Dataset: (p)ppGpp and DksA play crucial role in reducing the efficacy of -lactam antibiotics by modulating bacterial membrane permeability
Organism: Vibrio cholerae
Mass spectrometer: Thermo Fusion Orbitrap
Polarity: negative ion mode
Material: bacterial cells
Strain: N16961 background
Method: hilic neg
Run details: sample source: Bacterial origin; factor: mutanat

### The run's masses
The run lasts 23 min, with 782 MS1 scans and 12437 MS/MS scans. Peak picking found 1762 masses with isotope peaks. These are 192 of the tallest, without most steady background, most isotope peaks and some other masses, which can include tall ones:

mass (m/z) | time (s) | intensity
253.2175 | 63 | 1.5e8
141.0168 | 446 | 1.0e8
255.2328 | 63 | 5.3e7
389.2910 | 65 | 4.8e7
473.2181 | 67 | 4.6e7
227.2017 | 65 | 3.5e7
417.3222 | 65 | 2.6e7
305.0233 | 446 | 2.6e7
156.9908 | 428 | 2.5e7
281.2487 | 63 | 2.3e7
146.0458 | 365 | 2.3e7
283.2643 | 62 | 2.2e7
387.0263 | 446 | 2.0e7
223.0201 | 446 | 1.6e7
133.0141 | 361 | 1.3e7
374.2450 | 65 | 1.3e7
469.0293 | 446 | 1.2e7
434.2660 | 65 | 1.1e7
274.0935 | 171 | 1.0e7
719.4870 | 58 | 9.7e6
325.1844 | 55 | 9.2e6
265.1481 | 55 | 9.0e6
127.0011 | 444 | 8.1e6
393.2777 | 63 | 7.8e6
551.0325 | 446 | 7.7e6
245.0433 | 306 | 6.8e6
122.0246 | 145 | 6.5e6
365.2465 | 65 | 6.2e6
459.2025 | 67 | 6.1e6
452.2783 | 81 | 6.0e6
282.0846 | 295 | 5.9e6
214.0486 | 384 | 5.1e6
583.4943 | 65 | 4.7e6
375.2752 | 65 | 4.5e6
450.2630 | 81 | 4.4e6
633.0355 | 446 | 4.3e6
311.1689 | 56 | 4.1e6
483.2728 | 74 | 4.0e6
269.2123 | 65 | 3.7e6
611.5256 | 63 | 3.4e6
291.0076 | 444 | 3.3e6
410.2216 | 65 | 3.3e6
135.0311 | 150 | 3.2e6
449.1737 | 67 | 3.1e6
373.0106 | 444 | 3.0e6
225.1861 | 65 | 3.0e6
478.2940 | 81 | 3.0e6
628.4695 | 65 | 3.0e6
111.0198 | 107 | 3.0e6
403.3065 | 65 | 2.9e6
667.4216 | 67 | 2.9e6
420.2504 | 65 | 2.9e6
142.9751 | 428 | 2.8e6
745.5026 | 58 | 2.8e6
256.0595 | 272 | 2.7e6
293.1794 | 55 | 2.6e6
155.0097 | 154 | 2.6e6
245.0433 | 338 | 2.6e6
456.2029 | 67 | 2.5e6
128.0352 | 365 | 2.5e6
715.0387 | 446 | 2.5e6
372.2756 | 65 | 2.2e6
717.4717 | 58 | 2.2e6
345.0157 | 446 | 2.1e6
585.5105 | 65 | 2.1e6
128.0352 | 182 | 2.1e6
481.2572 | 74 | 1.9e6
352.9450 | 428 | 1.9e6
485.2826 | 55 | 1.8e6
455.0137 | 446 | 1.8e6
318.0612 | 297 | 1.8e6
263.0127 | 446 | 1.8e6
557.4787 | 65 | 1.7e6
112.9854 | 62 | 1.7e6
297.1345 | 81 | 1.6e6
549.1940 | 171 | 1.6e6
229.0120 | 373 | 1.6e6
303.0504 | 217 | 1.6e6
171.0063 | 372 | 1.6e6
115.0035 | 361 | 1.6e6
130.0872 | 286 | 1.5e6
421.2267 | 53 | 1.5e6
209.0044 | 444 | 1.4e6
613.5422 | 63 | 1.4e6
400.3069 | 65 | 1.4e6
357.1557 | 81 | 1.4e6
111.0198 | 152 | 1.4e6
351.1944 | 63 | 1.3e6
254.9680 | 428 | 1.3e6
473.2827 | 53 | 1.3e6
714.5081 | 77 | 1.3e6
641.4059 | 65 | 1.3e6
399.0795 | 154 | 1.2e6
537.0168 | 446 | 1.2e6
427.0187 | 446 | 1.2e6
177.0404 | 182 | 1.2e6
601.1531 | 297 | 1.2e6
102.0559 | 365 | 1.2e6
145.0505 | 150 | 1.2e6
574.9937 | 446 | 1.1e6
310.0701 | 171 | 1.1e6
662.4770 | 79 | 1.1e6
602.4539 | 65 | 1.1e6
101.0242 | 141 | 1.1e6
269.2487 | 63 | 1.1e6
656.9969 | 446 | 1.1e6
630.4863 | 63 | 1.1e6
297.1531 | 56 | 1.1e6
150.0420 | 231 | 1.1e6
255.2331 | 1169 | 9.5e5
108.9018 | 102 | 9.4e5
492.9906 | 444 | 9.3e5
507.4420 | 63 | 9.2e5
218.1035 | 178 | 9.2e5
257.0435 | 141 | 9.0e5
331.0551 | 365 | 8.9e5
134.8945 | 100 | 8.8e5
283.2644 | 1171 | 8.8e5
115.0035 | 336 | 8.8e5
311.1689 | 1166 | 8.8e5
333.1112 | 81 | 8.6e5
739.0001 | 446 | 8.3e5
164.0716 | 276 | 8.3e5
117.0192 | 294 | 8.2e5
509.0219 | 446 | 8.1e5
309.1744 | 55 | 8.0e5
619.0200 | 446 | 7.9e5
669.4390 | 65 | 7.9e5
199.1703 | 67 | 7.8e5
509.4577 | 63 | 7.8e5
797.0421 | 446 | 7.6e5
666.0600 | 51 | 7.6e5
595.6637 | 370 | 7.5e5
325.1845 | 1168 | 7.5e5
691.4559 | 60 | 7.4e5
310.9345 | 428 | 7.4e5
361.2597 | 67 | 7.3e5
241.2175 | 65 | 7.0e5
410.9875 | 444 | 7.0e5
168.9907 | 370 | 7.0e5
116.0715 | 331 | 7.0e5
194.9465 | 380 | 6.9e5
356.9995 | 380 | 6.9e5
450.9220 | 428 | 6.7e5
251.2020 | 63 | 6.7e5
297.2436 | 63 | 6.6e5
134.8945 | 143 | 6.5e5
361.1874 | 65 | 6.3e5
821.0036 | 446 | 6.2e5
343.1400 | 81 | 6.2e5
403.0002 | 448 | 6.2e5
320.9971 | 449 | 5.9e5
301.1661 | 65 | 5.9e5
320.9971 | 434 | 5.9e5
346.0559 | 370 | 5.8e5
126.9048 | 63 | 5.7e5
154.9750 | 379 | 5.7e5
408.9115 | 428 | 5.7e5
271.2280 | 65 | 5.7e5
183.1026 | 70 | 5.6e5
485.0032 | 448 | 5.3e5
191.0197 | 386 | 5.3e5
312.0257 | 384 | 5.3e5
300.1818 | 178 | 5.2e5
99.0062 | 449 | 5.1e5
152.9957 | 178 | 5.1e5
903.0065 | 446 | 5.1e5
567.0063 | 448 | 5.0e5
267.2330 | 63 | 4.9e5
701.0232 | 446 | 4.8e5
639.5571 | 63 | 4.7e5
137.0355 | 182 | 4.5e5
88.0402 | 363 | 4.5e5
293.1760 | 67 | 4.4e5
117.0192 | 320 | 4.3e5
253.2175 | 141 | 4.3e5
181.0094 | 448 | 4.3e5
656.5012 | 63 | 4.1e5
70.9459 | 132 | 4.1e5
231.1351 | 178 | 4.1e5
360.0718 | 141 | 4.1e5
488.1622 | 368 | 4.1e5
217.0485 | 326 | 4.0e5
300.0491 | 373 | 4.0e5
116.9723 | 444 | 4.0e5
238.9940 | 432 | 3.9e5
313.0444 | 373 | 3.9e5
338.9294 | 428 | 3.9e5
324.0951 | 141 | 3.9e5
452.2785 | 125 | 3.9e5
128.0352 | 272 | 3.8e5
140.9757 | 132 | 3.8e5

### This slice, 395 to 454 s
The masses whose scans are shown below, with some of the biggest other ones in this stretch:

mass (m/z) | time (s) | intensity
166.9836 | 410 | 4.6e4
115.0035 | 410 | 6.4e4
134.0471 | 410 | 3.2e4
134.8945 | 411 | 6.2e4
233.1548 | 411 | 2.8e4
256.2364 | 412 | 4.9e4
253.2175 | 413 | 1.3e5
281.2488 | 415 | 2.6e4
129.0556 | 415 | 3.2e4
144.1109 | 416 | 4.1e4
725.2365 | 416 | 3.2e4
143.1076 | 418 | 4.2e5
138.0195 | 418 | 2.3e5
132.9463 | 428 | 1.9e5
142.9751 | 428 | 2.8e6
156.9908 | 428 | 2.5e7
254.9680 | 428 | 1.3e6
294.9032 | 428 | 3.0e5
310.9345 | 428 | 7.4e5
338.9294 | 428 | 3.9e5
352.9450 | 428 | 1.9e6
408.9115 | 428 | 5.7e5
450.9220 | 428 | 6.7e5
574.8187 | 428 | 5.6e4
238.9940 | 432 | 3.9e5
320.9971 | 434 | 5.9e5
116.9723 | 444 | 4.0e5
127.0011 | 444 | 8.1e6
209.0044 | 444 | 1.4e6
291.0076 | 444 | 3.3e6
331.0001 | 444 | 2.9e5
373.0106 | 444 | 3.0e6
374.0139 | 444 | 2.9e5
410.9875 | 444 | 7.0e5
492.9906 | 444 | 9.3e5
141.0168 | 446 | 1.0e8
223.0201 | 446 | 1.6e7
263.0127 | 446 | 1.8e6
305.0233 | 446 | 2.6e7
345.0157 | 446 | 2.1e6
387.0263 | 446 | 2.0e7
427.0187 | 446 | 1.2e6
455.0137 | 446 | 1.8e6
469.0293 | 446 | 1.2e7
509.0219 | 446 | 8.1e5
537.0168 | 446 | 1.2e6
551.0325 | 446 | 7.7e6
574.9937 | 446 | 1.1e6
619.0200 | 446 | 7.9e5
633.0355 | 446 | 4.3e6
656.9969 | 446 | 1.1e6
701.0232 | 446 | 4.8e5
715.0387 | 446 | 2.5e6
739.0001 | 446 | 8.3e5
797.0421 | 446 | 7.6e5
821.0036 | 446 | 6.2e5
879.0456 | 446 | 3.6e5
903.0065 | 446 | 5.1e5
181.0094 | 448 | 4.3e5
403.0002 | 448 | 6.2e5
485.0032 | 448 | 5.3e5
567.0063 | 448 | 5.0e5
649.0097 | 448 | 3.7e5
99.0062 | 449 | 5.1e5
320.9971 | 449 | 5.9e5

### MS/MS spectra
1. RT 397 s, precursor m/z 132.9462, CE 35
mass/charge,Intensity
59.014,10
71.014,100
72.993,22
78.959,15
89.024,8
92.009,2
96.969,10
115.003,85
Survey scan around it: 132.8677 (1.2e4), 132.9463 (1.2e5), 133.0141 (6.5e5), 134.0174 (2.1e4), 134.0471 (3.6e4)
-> No confident match or formula. The spectrum may be mixed.

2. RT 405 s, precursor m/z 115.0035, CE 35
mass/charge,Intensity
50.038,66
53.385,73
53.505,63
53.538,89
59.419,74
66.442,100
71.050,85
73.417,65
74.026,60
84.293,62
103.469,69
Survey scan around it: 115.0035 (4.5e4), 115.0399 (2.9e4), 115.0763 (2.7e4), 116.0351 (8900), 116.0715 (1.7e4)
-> Ion formula probably C4H3O4-. A better scan would help confirm this. Much of the strong signal is not assigned to this ion. The spectrum may be mixed.

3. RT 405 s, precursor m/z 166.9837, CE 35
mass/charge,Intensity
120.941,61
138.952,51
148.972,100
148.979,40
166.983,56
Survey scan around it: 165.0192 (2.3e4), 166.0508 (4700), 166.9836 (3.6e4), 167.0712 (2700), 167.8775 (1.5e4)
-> Reads as inorganic or metal-containing ion.

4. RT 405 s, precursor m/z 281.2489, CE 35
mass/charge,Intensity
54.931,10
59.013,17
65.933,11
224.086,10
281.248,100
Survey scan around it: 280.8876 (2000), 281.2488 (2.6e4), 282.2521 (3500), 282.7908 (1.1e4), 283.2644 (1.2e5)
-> Ion formula probably C18H33O2-. A better scan would help confirm this.

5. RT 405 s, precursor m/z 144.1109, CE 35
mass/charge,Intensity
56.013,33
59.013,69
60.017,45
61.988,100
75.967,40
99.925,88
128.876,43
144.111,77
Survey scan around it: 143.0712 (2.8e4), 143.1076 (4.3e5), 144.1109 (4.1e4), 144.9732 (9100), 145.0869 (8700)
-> Composition C8H15O2-; not identified further. What was isolated is the M+1 isotope of that ion.

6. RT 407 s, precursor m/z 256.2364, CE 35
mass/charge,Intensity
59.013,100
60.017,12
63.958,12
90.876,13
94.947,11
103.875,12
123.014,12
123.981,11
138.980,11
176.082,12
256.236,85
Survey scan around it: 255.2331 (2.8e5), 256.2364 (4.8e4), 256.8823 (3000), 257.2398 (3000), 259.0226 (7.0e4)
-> Composition C16H31O2-; not identified further. What was isolated is the M+1 isotope of that ion.

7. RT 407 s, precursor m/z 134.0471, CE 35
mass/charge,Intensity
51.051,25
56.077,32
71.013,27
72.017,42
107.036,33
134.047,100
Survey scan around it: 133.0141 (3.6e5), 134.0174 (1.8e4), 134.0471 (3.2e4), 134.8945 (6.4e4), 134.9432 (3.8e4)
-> Ion formula probably C5H4N5-. A better scan would help confirm this.

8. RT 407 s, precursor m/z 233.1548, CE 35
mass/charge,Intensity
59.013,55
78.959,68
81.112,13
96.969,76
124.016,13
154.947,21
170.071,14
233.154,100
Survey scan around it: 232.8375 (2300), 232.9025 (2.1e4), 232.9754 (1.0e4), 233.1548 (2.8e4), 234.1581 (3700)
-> Ion formula probably C15H21O2-. A better scan would help confirm this. Much of the strong signal is not assigned to this ion. The spectrum may be mixed.

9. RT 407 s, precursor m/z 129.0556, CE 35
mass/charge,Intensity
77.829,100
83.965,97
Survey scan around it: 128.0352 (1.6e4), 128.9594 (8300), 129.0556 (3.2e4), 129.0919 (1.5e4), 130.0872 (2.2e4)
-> Composition C6H9O3-; not identified further. A better scan would help confirm this. Much of the strong signal is not assigned to this ion.

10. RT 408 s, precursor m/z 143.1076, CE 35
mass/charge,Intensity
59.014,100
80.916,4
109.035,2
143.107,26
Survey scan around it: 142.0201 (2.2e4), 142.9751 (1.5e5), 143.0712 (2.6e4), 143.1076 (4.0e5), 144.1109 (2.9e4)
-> C8H15O2-; most likely C8H16O2 as [M-H]-. No structure assigned.
Peak formulas, by exact mass:
143.107 = C8H15O2- precursor
59.014 = C2H3O2-
Possible structures for C8H16O2 [M-H]- (probability):
Hexyl acetate, CCCCCCOC(C)=O: 0.25
none of these: 0.75

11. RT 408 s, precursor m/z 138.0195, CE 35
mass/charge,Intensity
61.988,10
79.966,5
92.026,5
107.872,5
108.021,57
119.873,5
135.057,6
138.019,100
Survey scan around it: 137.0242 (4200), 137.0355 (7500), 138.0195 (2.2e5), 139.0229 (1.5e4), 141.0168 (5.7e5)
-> Composition C6H4NO3-; not identified further.

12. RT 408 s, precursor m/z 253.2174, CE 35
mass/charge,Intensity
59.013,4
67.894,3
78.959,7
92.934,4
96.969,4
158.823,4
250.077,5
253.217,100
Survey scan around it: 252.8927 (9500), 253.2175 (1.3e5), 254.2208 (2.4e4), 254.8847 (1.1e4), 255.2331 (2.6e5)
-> Ion formula probably C16H29O2-.

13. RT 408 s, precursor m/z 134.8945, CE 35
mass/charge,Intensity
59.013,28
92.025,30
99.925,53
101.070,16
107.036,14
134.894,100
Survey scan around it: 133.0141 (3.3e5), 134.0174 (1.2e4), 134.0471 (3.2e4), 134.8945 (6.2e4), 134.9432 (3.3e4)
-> Reads as inorganic or metal-containing ion. A better scan would help confirm this. The spectrum may be mixed.

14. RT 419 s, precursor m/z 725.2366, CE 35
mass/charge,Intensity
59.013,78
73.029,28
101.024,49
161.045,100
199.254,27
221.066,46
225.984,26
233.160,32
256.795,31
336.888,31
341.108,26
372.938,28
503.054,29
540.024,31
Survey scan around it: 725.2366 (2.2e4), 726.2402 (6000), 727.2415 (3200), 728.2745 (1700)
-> Ion formula probably C26H45O23-.
Peak formulas, by exact mass:
341.108 = C12H21O11-
221.066 = C8H13O7-
161.045 = C6H9O5-
101.024 = C4H5O3-
73.029 = C3H5O2-
59.013 = C2H3O2-

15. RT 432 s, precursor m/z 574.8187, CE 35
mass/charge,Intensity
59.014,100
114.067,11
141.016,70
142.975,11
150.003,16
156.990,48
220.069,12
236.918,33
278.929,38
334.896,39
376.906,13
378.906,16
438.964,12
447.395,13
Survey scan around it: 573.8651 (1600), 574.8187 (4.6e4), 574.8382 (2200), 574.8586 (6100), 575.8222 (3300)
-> No confident match or formula.

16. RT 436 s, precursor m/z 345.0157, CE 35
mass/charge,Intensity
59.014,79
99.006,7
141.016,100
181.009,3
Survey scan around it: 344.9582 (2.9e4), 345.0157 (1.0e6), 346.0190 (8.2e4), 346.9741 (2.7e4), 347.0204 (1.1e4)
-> Likely salt cluster ion: C8H13O9Na4-.

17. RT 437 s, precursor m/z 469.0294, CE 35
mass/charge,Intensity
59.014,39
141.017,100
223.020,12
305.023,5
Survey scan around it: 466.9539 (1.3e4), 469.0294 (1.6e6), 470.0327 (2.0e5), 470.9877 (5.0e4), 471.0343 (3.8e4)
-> Likely salt cluster ion: C12H18O12Na5-.

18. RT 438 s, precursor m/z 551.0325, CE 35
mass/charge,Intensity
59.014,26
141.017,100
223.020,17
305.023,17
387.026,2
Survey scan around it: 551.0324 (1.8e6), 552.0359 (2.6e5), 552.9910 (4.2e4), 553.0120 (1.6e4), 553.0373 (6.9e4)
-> Likely salt cluster ion: C14H21O14Na6-.

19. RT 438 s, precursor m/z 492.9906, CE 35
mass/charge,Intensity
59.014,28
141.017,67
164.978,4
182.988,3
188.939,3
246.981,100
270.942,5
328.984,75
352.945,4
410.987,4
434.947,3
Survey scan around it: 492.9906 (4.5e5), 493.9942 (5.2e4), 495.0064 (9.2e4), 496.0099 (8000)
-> Reads as inorganic or metal-containing ion.

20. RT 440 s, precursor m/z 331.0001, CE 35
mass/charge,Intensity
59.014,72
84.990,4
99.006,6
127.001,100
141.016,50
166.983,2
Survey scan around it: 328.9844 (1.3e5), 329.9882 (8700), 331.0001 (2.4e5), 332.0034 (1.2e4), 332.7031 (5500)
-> Ranked ion formulas (unconfirmed): C12H6F3N2O4S-, score 0.24.

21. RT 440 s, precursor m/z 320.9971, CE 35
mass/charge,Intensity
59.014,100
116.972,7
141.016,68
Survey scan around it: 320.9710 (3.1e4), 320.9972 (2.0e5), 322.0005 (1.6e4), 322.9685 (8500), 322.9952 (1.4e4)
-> Likely salt cluster ion: C8H12O8Na2K-.

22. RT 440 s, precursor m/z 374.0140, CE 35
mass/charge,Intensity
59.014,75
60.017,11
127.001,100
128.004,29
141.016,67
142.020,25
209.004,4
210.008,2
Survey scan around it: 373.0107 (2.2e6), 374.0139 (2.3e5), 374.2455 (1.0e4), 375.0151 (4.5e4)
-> Likely magnesium adduct ion: MgC16H9NO7Na-.

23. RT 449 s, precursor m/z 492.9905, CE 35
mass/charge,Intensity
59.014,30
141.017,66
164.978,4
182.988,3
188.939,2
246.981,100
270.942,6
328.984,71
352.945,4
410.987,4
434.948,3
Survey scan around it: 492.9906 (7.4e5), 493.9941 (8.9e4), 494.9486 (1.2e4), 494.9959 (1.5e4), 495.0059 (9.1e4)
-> Reads as inorganic or metal-containing ion.

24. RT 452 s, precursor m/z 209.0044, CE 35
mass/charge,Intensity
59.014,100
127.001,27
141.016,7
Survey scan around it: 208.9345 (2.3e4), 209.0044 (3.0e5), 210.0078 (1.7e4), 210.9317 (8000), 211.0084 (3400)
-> Likely salt cluster ion: C5H7O6Na2-.

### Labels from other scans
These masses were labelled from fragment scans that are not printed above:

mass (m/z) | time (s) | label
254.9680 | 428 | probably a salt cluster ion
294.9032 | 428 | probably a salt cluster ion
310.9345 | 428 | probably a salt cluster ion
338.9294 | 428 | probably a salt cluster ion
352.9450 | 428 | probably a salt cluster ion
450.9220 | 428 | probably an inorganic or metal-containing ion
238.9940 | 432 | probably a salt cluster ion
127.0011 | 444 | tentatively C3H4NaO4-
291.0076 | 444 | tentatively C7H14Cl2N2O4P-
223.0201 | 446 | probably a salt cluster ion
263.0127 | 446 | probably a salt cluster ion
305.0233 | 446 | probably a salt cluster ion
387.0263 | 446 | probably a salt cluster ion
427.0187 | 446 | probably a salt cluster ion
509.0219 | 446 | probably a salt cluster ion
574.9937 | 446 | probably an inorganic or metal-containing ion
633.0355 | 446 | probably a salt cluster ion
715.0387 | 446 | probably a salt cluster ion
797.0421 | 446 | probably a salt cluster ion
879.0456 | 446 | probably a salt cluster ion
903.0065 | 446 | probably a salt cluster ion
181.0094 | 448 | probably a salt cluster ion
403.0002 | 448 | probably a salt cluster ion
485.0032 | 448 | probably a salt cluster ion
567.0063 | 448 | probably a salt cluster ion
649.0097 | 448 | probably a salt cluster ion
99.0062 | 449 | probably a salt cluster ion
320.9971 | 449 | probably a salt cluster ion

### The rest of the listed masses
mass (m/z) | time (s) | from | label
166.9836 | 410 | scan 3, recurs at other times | probably an inorganic or metal-containing ion (perhaps background, or a peak's tail)
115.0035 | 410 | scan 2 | tentatively C4H3O4- (the spectrum may be mixed)
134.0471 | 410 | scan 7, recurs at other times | tentatively C5H4N5- (perhaps background, or a peak's tail)
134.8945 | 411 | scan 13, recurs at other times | probably an inorganic or metal-containing ion (perhaps background, or a peak's tail)
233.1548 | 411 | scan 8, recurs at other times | tentatively C15H21O2- (the spectrum may be mixed) (perhaps background, or a peak's tail)
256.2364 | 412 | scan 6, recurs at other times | perhaps an isotope peak of C16H31O2- (perhaps background, or a peak's tail)
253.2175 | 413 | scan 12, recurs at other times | tentatively C16H29O2- (perhaps background, or a peak's tail)
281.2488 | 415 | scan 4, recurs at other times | tentatively C18H33O2- (perhaps background, or a peak's tail)
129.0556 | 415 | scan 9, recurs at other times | probably C6H9O3- (the spectrum may be mixed) (perhaps background, or a peak's tail)
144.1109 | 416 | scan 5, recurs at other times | perhaps an isotope peak of C8H15O2- (perhaps background, or a peak's tail)
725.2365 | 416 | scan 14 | tentatively C26H45O23-
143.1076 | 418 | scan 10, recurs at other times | probably C8H16O2 [M-H]- (perhaps background, or a peak's tail)
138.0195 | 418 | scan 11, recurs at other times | probably C6H4NO3- (perhaps background, or a peak's tail)
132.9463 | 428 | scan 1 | unknown
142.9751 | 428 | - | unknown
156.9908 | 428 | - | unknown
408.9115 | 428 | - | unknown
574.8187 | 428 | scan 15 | unknown
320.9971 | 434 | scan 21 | probably a salt cluster ion
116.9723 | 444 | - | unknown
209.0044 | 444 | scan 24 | probably a salt cluster ion
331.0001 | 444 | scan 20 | unknown
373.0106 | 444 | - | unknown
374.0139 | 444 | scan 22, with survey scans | probably an isotope peak of 373.0106
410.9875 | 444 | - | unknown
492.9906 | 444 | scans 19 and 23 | probably an inorganic or metal-containing ion
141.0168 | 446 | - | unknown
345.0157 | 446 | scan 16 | probably a salt cluster ion
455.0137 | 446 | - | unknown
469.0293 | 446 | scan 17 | probably a salt cluster ion
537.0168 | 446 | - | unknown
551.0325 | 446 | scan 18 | probably a salt cluster ion
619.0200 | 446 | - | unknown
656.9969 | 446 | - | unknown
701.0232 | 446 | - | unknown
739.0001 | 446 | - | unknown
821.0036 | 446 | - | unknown